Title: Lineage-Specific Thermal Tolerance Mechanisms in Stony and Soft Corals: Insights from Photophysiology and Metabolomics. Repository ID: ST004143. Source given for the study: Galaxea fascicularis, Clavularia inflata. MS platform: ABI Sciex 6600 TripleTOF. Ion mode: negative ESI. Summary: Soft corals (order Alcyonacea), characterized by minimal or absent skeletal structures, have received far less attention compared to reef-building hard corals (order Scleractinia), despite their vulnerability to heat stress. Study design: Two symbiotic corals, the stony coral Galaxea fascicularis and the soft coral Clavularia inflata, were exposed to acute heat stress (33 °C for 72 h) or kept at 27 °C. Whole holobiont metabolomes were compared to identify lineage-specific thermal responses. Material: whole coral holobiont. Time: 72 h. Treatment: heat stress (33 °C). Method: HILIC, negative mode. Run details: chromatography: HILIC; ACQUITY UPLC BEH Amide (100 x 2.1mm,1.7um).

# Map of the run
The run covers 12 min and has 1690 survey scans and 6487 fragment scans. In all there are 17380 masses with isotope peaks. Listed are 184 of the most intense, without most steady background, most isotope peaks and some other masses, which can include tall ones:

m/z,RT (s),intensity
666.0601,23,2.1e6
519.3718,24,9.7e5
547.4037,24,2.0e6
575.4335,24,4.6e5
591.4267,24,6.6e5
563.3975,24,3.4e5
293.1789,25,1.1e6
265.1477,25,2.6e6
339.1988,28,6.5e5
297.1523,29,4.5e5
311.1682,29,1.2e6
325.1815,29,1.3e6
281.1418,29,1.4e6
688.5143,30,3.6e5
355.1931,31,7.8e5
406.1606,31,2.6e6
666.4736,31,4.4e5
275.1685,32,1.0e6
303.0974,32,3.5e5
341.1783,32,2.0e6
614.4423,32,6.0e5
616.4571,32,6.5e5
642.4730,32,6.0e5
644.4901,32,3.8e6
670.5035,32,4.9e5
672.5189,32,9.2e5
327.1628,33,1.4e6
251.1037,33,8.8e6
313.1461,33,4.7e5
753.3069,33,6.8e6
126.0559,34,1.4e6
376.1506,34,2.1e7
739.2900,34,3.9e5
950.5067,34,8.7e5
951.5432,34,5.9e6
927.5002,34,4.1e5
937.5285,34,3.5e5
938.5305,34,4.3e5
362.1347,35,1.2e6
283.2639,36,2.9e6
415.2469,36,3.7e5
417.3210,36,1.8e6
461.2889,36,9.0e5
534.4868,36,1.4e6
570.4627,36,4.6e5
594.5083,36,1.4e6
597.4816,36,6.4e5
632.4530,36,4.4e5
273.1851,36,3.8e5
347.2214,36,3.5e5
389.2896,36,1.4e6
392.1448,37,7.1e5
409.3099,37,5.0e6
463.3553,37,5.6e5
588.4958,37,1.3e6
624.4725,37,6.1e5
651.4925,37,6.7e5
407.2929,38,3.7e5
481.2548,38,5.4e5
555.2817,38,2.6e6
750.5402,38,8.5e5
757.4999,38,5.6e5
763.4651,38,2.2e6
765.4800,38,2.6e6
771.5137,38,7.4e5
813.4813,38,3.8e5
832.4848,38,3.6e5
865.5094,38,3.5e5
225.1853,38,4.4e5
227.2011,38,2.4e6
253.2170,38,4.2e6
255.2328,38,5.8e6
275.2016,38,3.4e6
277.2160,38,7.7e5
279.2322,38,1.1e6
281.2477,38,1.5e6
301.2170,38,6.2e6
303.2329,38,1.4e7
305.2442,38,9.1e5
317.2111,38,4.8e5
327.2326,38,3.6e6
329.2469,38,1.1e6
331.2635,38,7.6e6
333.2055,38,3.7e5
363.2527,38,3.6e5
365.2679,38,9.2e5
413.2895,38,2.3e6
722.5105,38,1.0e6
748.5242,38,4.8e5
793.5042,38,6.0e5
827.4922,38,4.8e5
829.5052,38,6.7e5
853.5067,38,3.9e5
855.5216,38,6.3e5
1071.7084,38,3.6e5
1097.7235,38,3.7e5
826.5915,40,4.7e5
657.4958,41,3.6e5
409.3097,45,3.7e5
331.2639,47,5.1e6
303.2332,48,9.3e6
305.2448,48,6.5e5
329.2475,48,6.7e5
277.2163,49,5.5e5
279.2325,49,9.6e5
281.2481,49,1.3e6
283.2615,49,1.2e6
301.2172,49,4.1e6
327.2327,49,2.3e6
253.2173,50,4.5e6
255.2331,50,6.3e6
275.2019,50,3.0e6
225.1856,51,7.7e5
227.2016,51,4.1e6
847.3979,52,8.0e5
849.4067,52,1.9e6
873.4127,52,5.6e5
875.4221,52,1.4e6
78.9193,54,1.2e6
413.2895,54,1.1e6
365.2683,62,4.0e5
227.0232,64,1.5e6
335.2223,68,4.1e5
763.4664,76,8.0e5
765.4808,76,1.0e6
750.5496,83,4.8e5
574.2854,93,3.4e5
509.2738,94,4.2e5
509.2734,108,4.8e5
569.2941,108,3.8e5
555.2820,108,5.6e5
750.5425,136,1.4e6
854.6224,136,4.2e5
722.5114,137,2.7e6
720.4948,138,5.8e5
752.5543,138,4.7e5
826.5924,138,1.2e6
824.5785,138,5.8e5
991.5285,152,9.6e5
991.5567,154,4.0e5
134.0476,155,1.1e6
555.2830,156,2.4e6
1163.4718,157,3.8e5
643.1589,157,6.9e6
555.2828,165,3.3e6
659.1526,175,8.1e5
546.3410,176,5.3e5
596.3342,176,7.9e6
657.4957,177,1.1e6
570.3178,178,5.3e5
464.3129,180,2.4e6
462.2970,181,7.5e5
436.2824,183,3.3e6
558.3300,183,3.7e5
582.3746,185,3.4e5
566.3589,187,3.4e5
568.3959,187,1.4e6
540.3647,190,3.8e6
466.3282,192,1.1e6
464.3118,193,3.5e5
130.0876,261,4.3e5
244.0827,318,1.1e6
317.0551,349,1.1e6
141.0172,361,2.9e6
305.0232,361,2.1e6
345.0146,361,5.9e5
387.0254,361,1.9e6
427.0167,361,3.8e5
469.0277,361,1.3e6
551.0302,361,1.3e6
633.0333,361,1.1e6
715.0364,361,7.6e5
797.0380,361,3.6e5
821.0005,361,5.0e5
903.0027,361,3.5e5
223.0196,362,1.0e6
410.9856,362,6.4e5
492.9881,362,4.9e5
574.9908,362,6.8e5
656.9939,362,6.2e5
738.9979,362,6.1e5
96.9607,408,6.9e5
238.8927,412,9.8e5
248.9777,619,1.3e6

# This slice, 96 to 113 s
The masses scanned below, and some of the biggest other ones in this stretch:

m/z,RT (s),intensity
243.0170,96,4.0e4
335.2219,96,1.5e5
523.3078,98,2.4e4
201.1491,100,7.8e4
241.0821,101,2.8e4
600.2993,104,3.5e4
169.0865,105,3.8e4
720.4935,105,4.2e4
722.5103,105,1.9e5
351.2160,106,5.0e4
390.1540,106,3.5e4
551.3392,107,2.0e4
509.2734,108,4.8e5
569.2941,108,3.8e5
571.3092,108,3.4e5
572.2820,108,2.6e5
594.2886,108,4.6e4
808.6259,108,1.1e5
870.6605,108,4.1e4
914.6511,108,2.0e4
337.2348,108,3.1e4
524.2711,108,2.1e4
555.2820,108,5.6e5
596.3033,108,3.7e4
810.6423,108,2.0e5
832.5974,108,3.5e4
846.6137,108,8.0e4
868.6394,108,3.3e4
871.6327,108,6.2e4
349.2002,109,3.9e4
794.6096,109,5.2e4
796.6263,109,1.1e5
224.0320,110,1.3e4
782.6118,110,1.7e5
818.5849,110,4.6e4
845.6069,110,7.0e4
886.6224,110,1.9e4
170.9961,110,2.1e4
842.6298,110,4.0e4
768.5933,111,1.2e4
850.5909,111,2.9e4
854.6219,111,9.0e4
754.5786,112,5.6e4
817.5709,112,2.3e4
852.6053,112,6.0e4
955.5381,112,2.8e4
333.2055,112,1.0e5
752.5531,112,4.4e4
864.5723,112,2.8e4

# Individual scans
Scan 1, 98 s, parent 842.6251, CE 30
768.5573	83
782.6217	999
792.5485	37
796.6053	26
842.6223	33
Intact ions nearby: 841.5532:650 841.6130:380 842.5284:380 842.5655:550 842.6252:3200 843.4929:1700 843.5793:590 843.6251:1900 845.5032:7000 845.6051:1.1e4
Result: Best ion formula, uncertain: C47H88NO11-. A better scan would help confirm this. Estimated probability 0.78.
Peak assignments: 768.5573 C43H78NO10- (loss of C4H10O); 782.6217 C45H84NO9- (loss of C2H4O2)

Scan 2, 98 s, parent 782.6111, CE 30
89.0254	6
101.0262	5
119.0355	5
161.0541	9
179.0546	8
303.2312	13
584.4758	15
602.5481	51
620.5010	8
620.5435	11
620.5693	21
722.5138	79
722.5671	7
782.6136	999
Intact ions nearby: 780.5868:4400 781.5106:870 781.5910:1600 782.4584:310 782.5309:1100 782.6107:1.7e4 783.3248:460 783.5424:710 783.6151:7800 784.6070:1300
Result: Comes out with scan 1, and together they fit one molecule, C45H85NO9, as [M+CH3COO]- there and [M-H]- here. That would make the ion C45H84NO9-.
Peak assignments: 89.0254 C3H5O3-; 119.0355 C4H7O4-; 179.0546 C6H11O6-; 303.2312 C20H31O2-; 602.5481 C39H72NO3- (loss of C6H12O6); 620.5693 C43H74NO-; 782.6136 C45H84NO9- (precursor)

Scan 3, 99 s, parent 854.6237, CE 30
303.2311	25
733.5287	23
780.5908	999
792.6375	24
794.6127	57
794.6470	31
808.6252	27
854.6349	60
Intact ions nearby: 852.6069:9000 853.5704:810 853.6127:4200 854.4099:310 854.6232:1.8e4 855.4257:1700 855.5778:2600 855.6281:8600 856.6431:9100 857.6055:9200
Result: Ion C48H89NO9P-, likely [M+CH3COO]- of C46H86NO7P; structure open. Estimated probability 0.84.

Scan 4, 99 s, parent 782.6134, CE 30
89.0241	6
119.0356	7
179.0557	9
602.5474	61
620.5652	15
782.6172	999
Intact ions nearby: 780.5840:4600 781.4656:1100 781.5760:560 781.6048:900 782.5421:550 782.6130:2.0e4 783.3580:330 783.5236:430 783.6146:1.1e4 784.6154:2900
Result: Elutes with scan 1, and together they fit one molecule, C45H85NO9, as [M+CH3COO]- there and [M-H]- here. Lipid HexCer 39:2;O3 (C45H85NO9, [M-H]-); chains and positions are not fixed. Estimated probability 0.98.
Peak assignments: 89.0241 C3H5O3-; 119.0356 C4H7O4-; 179.0557 C6H11O6-; 602.5474 C39H72NO3- (loss of C6H12O6); 620.5652 C39H74NO4- (loss of C6H10O5); 782.6172 C45H84NO9- (precursor)

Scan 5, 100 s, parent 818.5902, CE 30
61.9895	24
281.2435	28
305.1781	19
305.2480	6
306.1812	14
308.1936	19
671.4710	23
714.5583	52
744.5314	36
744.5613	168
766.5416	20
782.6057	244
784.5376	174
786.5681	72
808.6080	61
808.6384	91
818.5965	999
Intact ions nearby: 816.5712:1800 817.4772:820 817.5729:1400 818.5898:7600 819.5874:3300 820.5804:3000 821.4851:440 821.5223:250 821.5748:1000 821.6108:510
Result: Comes out with scan 4, and the two masses fit one molecule, C45H85NO9, as [M-H]- there and [M+Cl]- here. Lipid HexCer 39:2;O3 (C45H85NO9, [M+Cl]-); chains and positions are not fixed. This ion alone may not settle the call. Estimated probability 0.90.
Peak assignments: 306.1812 C15H29ClNO3-; 744.5613 C42H79ClNO7- (loss of C3H6O2); 766.5416 C44H77ClNO7-; 782.6057 C45H84NO9- (loss of HCl); 786.5681 C44H81ClNO8- (loss of CH4O); 818.5965 C45H85ClNO9- (precursor)

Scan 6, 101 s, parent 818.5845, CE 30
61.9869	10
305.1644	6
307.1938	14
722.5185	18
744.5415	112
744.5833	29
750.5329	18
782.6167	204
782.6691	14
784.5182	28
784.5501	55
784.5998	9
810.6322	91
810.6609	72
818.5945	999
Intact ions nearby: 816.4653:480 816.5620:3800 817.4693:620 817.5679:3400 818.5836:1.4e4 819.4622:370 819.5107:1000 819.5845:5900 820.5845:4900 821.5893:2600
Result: Elutes with scan 4, and the two masses fit one molecule, C45H85NO9, as [M-H]- there and [M+Cl]- here. That would make the ion C45H85ClNO9-.

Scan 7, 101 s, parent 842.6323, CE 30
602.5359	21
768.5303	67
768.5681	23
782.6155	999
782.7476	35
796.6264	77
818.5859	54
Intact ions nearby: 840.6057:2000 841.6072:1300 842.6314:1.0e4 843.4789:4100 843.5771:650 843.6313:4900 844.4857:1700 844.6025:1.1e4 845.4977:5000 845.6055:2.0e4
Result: Elutes with scan 4, and together they fit one molecule, C45H85NO9, as [M-H]- there and [M+CH3COO]- here. So this ion is probably C47H88NO11-.
Peak assignments: 782.6155 C45H84NO9- (loss of C2H4O2); 796.6264 C46H86NO9- (loss of CH2O2)

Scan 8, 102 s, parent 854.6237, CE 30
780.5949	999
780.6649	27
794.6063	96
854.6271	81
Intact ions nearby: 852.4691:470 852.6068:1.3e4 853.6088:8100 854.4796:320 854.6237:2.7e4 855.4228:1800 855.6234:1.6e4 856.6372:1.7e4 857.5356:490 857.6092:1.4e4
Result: The ion is C48H89NO9P-.

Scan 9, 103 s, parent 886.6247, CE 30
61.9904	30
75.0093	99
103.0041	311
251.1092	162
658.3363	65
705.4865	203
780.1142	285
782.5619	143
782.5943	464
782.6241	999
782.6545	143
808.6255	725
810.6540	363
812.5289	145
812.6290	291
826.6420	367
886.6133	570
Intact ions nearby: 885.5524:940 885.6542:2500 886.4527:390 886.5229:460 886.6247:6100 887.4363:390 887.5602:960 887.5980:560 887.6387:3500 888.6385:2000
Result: Mass differences fit C2H2O3 to 812.6290. Small ions: 75.0093 C2H3O3-. Formula: undetermined. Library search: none.

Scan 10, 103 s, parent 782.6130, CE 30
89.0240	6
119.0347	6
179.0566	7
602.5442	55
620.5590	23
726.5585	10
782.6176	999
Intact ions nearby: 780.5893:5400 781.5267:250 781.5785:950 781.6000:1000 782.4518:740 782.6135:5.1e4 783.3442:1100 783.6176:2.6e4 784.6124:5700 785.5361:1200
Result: Comes out with scan 1, and the two masses fit one molecule, C45H85NO9, as [M+CH3COO]- there and [M-H]- here. Lipid HexCer 39:2;O3 (C45H85NO9, [M-H]-); chains and positions are not fixed. Estimated probability 0.97.
Peak assignments: 89.0240 C3H5O3-; 119.0347 C4H7O4-; 179.0566 C6H11O6-; 620.5590 C39H74NO4- (loss of C6H10O5); 726.5585 C41H76NO9- (loss of C4H8); 782.6176 C45H84NO9- (precursor)

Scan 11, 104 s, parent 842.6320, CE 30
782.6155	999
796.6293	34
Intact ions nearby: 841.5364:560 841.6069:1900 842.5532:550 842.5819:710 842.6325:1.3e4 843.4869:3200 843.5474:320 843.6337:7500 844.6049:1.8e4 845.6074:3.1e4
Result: Appears at about the same time as scan 4, and together they fit one molecule, C45H85NO9, as [M-H]- there and [M+CH3COO]- here. So this ion is probably C47H88NO11-.
Peak assignments: 782.6155 C45H84NO9- (loss of C2H4O2)

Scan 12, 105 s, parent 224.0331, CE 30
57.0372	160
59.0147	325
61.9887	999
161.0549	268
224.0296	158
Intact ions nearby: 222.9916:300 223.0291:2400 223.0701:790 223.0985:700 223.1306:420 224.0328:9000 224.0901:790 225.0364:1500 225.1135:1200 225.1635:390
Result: Best ion formula, uncertain: C7H11ClNO5-. A better scan would help confirm this. Estimated probability 0.70.
Peak assignments: 59.0147 C2H3O2- (loss of C5H8ClNO3)

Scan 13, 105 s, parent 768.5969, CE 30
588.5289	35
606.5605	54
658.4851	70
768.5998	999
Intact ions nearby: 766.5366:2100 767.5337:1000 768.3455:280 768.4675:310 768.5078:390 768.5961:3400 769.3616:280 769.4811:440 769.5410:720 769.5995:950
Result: Best ion formula, uncertain: C44H82NO9-. Estimated probability 0.67.
Peak assignments: 606.5605 C42H72NO-; 658.4851 C36H68NO9- (loss of C8H14); 768.5998 C44H82NO9- (precursor)

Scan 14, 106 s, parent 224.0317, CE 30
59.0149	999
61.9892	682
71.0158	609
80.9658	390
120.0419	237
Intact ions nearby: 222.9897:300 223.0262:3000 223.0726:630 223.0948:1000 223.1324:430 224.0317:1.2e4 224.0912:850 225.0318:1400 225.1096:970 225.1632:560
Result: Best ion formula, uncertain: C7H11ClNO5-. A better scan would help confirm this. Estimated probability 0.70.
Peak assignments: 59.0149 C2H3O2- (loss of C5H8ClNO3)

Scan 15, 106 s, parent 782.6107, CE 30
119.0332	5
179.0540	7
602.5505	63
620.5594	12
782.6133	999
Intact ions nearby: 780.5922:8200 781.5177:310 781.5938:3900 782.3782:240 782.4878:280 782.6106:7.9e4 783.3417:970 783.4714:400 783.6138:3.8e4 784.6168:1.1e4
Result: Appears at about the same time as scan 1, and the two masses fit one molecule, C45H85NO9, as [M+CH3COO]- there and [M-H]- here. Lipid HexCer 39:2;O3 (C45H85NO9, [M-H]-); chains and positions are not fixed. Estimated probability 0.98.
Peak assignments: 119.0332 C4H7O4-; 179.0540 C6H11O6-; 602.5505 C39H72NO3- (loss of C6H12O6); 620.5594 C39H74NO4- (loss of C6H10O5); 782.6133 C45H84NO9- (precursor)

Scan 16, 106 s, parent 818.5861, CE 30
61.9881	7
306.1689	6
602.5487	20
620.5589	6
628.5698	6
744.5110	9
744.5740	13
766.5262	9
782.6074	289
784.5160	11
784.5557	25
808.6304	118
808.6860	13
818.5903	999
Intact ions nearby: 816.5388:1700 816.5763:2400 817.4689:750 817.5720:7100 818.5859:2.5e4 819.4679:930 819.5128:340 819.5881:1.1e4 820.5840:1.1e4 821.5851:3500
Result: Appears at about the same time as scan 4, and together they fit one molecule, C45H85NO9, as [M-H]- there and [M+Cl]- here. Lipid HexCer 39:2;O3 (C45H85NO9, [M+Cl]-); chains and positions are not fixed. This ion alone may not settle the call. Estimated probability 0.91.
Peak assignments: 782.6074 C45H84NO9- (loss of HCl); 784.5557 C44H79ClNO8-; 818.5903 C45H85ClNO9- (precursor)

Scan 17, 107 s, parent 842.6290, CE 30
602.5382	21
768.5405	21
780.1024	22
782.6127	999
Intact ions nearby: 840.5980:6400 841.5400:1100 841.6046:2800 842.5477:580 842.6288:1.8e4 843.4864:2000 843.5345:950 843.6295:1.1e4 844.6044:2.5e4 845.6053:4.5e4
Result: Elutes with scan 4, and together they fit one molecule, C45H85NO9, as [M-H]- there and [M+CH3COO]- here. That would make the ion C47H88NO11-.
Peak assignments: 782.6127 C45H84NO9- (loss of C2H4O2)

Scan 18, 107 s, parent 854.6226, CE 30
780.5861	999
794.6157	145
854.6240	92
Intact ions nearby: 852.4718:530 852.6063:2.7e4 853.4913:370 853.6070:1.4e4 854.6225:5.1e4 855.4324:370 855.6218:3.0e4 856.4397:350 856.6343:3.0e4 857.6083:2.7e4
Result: Best ion formula, uncertain: C48H89NO9P-. Estimated probability 0.84.
Peak assignments: 780.5861 C45H83NO7P- (loss of C3H6O2); 854.6240 C48H89NO9P- (precursor)

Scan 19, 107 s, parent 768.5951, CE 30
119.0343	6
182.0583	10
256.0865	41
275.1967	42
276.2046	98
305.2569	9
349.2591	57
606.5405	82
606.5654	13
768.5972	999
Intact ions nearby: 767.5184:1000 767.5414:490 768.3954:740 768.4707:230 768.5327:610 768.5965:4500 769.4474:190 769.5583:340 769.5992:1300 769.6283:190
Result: Best ion formula, uncertain: C44H82NO9-. Estimated probability 0.78.
Peak assignments: 119.0343 C4H7O4-; 349.2591 C18H37O6-; 606.5405 C38H72NO4- (loss of C6H10O5); 606.5654 C42H72NO-; 768.5972 C44H82NO9- (precursor)

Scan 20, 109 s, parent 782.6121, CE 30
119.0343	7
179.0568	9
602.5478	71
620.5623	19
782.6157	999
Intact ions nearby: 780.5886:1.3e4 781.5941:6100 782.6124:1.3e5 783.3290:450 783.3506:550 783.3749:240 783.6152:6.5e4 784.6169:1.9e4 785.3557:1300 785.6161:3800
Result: Appears at about the same time as scan 1, and together they fit one molecule, C45H85NO9, as [M+CH3COO]- there and [M-H]- here. Lipid HexCer 39:2;O3 (C45H85NO9, [M-H]-); chains and positions are not fixed. Estimated probability 0.98.
Peak assignments: 119.0343 C4H7O4-; 179.0568 C6H11O6-; 602.5478 C39H72NO3- (loss of C6H12O6); 620.5623 C39H74NO4- (loss of C6H10O5); 782.6157 C45H84NO9- (precursor)

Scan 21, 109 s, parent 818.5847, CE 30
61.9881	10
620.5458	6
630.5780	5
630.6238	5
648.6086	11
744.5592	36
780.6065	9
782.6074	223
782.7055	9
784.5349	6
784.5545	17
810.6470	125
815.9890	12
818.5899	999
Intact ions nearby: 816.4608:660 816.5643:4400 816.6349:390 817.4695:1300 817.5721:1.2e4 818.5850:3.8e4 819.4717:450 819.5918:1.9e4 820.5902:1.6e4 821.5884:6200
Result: Elutes with scan 4, and the two masses fit one molecule, C45H85NO9, as [M-H]- there and [M+Cl]- here. Lipid HexCer 39:2;O3 (C45H85NO9, [M+Cl]-); chains and positions are not fixed. This ion alone may not settle the call. Estimated probability 0.91.
Peak assignments: 744.5592 C42H79ClNO7- (loss of C3H6O2); 782.6074 C45H84NO9- (loss of HCl); 784.5545 C44H79ClNO8-; 818.5899 C45H85ClNO9- (precursor)

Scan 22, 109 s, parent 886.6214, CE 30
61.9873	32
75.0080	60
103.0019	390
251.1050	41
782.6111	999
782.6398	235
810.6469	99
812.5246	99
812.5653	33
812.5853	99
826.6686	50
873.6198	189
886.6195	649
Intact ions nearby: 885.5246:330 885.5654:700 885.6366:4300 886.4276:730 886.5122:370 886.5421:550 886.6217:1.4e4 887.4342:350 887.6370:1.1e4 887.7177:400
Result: Small ions: 103.0019 C3H3O4-, 75.0080 C2H3O3-. Formula: undetermined. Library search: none.

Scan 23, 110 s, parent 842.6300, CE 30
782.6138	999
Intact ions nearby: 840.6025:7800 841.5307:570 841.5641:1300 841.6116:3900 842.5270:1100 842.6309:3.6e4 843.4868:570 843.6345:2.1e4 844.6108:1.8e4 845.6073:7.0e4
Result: Appears at about the same time as scan 4, and the two masses fit one molecule, C45H85NO9, as [M-H]- there and [M+CH3COO]- here. That would make the ion C47H88NO11-.
Peak assignments: 782.6138 C45H84NO9- (loss of C2H4O2)

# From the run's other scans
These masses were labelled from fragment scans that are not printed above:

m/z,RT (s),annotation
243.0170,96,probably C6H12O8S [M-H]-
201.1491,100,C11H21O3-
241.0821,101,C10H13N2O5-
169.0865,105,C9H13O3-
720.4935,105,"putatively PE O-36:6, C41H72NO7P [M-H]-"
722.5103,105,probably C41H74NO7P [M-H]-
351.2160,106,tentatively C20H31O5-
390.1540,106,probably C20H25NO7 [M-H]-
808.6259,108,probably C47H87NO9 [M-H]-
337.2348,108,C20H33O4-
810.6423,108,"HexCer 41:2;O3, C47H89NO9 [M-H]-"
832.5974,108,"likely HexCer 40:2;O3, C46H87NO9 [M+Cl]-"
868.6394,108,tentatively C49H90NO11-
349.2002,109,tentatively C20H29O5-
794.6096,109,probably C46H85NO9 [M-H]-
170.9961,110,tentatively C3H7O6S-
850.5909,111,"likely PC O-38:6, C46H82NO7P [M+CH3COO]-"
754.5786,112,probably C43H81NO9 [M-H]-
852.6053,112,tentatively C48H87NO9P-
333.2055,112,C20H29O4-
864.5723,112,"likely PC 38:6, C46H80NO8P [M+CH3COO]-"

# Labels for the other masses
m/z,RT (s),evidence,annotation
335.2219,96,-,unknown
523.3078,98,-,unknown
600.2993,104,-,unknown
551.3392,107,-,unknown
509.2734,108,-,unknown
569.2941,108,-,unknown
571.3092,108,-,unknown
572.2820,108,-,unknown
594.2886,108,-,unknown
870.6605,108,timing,probably [M+CH3COO]- of the molecule that gives 810.6423 (HexCer 41:2;O3)
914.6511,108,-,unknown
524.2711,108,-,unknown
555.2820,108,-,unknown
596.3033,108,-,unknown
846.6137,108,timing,probably [M+Cl]- of the molecule that gives 810.6423 (HexCer 41:2;O3)
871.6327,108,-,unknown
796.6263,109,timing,probably [M-H]- of the molecule that gives 832.5974 (likely HexCer 40:2;O3)
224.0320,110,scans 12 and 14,tentatively C7H11ClNO5-
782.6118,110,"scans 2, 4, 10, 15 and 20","HexCer 39:2;O3, C45H85NO9 [M-H]-"
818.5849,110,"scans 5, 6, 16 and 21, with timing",probably [M+Cl]- of the molecule that gives 782.6118 (HexCer 39:2;O3)
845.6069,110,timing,probably [M+NO3]- of the molecule that gives 782.6118 (HexCer 39:2;O3)
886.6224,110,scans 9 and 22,unknown
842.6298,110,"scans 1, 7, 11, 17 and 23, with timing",probably [M+CH3COO]- of the molecule that gives 782.6118 (HexCer 39:2;O3)
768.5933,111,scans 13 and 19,tentatively C44H82NO9-
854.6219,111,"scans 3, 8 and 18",probably C46H86NO7P [M+CH3COO]-
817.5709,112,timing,probably [M+NO3]- of the molecule that gives 754.5786 (C43H81NO9)
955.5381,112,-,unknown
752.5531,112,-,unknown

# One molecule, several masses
- At 108 s, 3 masses probably come from one molecule, HexCer 41:2;O3 (C47H89NO9): 810.6423 [M-H]-, 870.6605 [M+CH3COO]- and 846.6137 [M+Cl]-.
- At 108 s, 2 masses probably come from one molecule, likely HexCer 40:2;O3 (C46H87NO9): 832.5974 [M+Cl]- and 796.6263 [M-H]-.
- At 110 s, 4 masses probably come from one molecule, HexCer 39:2;O3 (C45H85NO9): 782.6118 [M-H]-, 842.6298 [M+CH3COO]-, 818.5849 [M+Cl]- and 845.6069 [M+NO3]-.
- At 112 s, 2 masses probably come from one molecule, C43H81NO9: 754.5786 [M-H]- and 817.5709 [M+NO3]-.